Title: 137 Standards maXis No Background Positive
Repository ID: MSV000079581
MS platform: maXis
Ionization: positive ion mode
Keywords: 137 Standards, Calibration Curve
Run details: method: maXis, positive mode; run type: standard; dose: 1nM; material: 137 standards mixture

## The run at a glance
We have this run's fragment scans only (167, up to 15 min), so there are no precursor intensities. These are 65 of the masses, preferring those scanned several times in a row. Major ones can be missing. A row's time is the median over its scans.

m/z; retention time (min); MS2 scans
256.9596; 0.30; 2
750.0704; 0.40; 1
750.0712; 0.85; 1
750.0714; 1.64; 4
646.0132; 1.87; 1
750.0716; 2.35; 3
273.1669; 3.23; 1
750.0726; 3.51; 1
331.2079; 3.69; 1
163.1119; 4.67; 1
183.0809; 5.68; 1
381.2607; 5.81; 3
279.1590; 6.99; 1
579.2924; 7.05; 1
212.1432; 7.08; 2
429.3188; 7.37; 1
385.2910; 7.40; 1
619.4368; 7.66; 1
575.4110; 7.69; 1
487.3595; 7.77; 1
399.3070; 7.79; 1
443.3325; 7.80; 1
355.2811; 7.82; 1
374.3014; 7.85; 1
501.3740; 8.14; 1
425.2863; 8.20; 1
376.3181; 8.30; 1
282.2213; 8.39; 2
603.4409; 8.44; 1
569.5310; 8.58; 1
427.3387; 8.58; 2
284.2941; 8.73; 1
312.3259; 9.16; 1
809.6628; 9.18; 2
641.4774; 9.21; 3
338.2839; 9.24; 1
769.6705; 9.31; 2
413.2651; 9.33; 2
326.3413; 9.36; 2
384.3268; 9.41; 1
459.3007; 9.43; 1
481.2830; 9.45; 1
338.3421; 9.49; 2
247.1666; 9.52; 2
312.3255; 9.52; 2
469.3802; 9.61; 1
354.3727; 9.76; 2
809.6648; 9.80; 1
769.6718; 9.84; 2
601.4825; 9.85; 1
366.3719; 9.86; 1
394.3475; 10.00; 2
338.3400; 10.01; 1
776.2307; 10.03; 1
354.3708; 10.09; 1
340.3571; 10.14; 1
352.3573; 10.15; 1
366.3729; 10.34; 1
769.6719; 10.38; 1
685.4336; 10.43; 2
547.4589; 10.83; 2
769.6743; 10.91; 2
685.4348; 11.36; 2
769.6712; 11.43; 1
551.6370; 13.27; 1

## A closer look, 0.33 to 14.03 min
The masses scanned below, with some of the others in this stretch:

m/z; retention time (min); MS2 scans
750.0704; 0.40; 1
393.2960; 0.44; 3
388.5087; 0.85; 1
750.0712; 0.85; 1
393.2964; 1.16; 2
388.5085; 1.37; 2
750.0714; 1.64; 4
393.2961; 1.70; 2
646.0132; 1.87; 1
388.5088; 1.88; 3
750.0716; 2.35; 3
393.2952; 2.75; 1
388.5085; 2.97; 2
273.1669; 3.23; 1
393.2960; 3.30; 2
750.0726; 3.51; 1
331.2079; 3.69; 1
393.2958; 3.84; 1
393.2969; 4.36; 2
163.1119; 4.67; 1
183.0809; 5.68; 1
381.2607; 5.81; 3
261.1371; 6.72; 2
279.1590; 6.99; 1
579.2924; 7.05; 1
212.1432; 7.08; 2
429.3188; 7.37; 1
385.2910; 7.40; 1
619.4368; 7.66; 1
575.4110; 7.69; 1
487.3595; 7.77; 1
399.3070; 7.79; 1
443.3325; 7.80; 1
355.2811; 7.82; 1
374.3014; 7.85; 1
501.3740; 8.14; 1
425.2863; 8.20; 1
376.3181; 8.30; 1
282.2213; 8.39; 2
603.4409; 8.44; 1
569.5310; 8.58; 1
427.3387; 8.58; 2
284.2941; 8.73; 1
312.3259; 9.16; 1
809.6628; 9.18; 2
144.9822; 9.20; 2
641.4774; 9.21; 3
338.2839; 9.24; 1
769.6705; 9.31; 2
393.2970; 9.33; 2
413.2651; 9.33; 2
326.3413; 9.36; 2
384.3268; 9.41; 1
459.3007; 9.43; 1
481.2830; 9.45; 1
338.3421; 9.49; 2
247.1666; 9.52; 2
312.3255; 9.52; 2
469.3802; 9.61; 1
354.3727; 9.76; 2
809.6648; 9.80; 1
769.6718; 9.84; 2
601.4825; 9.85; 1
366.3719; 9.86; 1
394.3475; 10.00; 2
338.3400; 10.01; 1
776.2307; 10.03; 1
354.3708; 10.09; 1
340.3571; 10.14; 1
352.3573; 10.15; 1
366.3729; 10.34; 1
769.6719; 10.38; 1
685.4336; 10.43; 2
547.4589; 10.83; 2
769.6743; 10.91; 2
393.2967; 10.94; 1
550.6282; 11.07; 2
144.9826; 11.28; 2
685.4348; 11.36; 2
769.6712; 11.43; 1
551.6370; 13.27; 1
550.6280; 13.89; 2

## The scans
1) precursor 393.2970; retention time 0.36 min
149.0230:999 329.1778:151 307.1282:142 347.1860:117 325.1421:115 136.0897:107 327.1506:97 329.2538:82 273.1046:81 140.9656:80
No annotation.

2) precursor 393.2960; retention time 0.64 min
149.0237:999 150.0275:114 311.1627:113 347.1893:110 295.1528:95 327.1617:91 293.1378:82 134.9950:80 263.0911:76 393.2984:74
Best ion formula, uncertain: C22H42NaO4+. This spectrum alone may not be enough to confirm it.

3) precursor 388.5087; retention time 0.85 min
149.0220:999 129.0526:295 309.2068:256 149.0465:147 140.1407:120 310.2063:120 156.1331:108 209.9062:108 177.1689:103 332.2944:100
Unknown.

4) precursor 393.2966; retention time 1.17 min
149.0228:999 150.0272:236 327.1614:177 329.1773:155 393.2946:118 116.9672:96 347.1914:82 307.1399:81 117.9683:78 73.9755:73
Unknown.

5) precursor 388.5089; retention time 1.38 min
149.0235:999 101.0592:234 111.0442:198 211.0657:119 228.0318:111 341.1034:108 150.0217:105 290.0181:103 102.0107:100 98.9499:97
Small ions: 111.0442 C6H7O2+.

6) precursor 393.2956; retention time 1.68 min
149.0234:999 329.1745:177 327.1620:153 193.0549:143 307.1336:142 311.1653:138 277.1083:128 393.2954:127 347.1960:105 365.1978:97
Best ion formula, uncertain: C22H42NaO4+. This spectrum alone may not be enough to confirm it.

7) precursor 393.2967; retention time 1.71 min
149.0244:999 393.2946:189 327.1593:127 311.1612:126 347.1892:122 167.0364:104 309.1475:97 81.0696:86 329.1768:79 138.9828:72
Small ions: 81.0696 C6H9+.

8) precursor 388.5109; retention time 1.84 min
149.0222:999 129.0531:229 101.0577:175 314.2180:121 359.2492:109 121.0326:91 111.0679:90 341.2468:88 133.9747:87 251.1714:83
No confident match or formula.

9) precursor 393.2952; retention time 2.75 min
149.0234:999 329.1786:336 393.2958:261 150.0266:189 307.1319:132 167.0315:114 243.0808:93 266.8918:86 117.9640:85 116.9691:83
No confident match or formula.

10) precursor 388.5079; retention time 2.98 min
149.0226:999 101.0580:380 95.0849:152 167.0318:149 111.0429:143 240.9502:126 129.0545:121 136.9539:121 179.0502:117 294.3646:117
Small ions: 95.0849 C7H11+.

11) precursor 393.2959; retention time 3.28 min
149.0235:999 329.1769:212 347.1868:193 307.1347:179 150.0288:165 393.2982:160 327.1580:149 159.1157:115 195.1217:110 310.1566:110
Unknown.

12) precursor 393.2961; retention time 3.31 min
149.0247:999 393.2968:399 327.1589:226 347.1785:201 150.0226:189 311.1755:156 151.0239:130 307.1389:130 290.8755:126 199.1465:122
Unassigned.

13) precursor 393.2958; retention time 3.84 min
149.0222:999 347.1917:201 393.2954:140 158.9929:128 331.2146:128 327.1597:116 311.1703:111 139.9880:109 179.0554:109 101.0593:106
Best ion formula, uncertain: C22H42NaO4+. This spectrum alone may not be enough to confirm it.

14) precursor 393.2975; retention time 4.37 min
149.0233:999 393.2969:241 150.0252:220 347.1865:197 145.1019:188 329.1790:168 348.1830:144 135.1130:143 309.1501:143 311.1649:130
Best ion formula, uncertain: C22H42NaO4+. This spectrum alone may not be enough to confirm it. Much of the strong signal is not assigned to this ion.

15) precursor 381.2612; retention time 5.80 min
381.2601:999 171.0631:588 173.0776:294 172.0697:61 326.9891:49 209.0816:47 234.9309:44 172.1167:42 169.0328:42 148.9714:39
Unassigned.

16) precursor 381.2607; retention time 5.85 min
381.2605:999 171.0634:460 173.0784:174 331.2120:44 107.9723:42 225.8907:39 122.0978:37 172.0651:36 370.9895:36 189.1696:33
No annotation.

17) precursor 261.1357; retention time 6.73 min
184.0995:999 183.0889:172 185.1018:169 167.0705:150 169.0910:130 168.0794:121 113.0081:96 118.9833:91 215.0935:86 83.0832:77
Precursor loses C6H6 to 183.0889.

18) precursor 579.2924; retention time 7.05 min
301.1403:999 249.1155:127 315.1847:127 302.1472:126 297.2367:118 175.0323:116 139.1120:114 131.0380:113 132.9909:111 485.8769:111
Best ion formula, uncertain: C32H44NaO8+. This ion alone may not settle the call.

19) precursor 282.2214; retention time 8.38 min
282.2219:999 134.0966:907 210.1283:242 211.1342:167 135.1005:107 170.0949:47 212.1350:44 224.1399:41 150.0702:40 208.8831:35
[M+H]+ of C20H27N; a weak lead is DBDPA, CC(C)(C)c1ccc(Nc2ccc(C(C)(C)C)cc2)cc1 or something close to it. This scan alone may not settle the call.
Structure candidates for C20H27N [M+H]+, most likely first: DBDPA, CC(C)(C)c1ccc(Nc2ccc(C(C)(C)C)cc2)cc1 (0.35); N-phenyl-4-(2,4,4-trimethylpentan-2-yl)aniline, CC(C)(C)CC(C)(C)c1ccc(Nc2ccccc2)cc1 (0.16); something else (0.49)

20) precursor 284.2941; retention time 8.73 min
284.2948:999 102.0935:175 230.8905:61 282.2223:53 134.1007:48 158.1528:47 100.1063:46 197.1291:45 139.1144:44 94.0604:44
Best ion formula, uncertain: C18H38NO+.

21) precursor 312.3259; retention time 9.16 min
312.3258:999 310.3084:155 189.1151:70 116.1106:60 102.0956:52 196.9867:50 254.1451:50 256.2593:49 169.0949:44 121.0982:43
Best ion formula, uncertain: C20H42NO+.

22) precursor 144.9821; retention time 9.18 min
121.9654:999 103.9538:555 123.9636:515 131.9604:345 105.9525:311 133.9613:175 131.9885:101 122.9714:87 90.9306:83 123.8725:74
Reads as inorganic or metal-containing ion.

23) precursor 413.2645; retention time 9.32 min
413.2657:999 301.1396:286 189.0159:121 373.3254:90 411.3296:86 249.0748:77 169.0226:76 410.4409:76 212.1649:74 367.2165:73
The ion is C24H38NaO4+. This scan alone may not settle the call.

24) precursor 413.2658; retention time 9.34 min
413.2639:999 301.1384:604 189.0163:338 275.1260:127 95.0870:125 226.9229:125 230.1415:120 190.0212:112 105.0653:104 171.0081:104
The ion is C24H38NaO4+.

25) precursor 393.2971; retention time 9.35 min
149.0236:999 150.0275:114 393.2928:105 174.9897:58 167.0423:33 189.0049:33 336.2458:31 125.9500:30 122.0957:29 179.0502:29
Best ion formula, uncertain: C22H42NaO4+. This spectrum alone may not be enough to confirm it.

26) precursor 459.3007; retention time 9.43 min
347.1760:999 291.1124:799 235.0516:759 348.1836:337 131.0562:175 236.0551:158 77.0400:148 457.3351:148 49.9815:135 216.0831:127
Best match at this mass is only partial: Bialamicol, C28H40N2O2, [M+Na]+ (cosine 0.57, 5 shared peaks).

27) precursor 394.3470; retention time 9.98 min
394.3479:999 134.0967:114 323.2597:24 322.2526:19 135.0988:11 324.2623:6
Likely DODPA, CC(C)(C)CC(C)(C)c1ccc(Nc2ccc(C(C)(C)CC(C)(C)C)cc2)cc1 (C28H43N, [M+H]+). Class: Benzene and substituted derivatives.
Structure candidates for C28H43N [M+H]+, most likely first: DODPA, CC(C)(C)CC(C)(C)c1ccc(Nc2ccc(C(C)(C)CC(C)(C)C)cc2)cc1 (0.71); CCCCCC(C)(C)c1ccc(Nc2ccc(C(C)(C)CCCCC)cc2)cc1 (0.12); CCC(C)(C)C(C)(C)c1ccc(Nc2ccc(C(C)(C)C(C)(C)CC)cc2)cc1 (0.04); something else (0.13)

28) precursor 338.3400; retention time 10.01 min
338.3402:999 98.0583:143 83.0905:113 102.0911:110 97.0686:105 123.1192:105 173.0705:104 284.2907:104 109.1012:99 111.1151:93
Best ion formula, uncertain: C22H44NO+. This scan alone may not settle the call.

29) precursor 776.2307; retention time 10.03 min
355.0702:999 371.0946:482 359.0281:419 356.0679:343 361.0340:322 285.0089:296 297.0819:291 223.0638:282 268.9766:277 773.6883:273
Reads as siloxane background ion. This scan alone may not settle the call.

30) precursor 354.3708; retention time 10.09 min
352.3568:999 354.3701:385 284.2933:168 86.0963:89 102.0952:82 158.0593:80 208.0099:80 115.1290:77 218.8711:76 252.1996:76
Small ions: 86.0963 C5H12N+. Ranked ion formulas (unconfirmed): C23H48NO+, score 0.12.

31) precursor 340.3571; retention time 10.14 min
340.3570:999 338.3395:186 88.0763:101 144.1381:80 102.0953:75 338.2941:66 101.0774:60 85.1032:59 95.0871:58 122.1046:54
Best ion formula, uncertain: C22H46NO+.

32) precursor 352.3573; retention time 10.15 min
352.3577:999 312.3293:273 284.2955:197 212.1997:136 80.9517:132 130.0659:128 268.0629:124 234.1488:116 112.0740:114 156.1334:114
Precursor loses C5H8 to 284.2955. Best ion formula, uncertain: C23H46NO+. This scan alone may not settle the call.

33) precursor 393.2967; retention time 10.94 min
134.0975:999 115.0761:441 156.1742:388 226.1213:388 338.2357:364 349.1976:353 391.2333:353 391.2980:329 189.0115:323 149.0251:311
Small ions: 156.1742 C10H22N+, 115.0761 C6H11O2+.

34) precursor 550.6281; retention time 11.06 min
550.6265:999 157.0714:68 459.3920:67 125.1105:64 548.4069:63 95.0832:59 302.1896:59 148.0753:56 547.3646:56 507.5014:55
Best ion formula, uncertain: C38H80N+.

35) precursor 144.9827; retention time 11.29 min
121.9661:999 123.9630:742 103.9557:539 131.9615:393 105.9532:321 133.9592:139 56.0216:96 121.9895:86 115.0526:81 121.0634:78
Reads as inorganic or metal-containing ion.

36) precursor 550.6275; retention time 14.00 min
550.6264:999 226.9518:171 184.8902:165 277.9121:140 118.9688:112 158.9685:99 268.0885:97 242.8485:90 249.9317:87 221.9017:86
Best ion formula, uncertain: C38H80N+.

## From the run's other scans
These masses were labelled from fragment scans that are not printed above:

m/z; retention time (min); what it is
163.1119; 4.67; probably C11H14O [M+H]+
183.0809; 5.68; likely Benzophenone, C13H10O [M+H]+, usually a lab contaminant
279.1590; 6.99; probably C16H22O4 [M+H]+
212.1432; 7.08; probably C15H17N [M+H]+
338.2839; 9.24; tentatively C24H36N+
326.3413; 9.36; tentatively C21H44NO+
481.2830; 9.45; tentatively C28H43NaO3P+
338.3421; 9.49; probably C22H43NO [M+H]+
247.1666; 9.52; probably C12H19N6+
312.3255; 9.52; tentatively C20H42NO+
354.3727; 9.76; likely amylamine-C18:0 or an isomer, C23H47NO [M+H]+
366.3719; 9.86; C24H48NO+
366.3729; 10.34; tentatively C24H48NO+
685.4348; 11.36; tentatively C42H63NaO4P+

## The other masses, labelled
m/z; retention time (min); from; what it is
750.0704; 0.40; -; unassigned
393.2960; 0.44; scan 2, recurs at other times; tentatively C22H42NaO4+ (perhaps background, or a peak's tail)
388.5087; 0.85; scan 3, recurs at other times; unassigned (perhaps background, or a peak's tail)
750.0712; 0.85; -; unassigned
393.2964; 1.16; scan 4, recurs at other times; unassigned (perhaps background, or a peak's tail)
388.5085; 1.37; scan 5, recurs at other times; unassigned (perhaps background, or a peak's tail)
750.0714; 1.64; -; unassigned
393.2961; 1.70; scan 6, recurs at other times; tentatively C22H42NaO4+ (perhaps background, or a peak's tail)
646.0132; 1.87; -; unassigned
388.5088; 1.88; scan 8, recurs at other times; unassigned (perhaps background, or a peak's tail)
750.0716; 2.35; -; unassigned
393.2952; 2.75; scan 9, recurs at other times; unassigned (perhaps background, or a peak's tail)
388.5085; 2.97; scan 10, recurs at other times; unassigned (perhaps background, or a peak's tail)
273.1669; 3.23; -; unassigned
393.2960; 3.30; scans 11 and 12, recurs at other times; unassigned (perhaps background, or a peak's tail)
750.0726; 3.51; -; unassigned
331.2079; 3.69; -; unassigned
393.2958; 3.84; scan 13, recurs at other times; tentatively C22H42NaO4+ (perhaps background, or a peak's tail)
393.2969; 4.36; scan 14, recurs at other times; tentatively C22H42NaO4+ (the spectrum may be mixed) (perhaps background, or a peak's tail)
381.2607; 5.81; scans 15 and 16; unassigned
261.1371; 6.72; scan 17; unassigned
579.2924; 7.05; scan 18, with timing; probably [2M+Na]+ of the molecule that gives 279.1590 (C16H22O4)
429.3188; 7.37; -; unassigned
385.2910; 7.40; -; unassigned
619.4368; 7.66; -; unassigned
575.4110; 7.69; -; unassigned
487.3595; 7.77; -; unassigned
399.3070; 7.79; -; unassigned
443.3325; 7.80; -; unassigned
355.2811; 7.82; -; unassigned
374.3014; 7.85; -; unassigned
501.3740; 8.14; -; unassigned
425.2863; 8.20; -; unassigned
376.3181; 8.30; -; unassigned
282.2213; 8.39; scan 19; tentatively DBDPA or an isomer, C20H27N [M+H]+, usually a lab contaminant
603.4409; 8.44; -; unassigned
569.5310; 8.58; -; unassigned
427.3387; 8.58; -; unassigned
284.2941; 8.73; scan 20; tentatively C18H38NO+
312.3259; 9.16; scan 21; tentatively C20H42NO+
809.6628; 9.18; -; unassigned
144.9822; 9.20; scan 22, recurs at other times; probably an inorganic or metal-containing ion (perhaps background, or a peak's tail)
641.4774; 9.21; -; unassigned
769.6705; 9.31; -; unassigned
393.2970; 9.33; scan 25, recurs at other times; tentatively C22H42NaO4+ (perhaps background, or a peak's tail)
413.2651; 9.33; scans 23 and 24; probably C24H38NaO4+
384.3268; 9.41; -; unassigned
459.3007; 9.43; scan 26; unassigned
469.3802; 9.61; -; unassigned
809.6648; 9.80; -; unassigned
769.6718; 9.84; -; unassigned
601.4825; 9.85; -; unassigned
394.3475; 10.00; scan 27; likely DODPA, C28H43N [M+H]+, usually a lab contaminant
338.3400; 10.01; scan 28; tentatively C22H44NO+
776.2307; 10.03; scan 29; probably a siloxane background ion
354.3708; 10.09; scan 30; unassigned
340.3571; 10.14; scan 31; tentatively C22H46NO+
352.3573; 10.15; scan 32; tentatively C23H46NO+
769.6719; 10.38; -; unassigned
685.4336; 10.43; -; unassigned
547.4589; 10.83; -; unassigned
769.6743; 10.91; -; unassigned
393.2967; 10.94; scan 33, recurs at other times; unassigned (perhaps background, or a peak's tail)
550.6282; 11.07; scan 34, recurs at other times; tentatively C38H80N+ (perhaps background, or a peak's tail)
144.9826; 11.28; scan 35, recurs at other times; probably an inorganic or metal-containing ion (perhaps background, or a peak's tail)
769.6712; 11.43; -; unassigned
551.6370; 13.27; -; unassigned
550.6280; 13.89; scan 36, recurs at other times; tentatively C38H80N+ (perhaps background, or a peak's tail)

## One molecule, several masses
- At 6.99 min, 2 masses probably come from one molecule, C16H22O4: 279.1590 [M+H]+ and 579.2924 [2M+Na]+.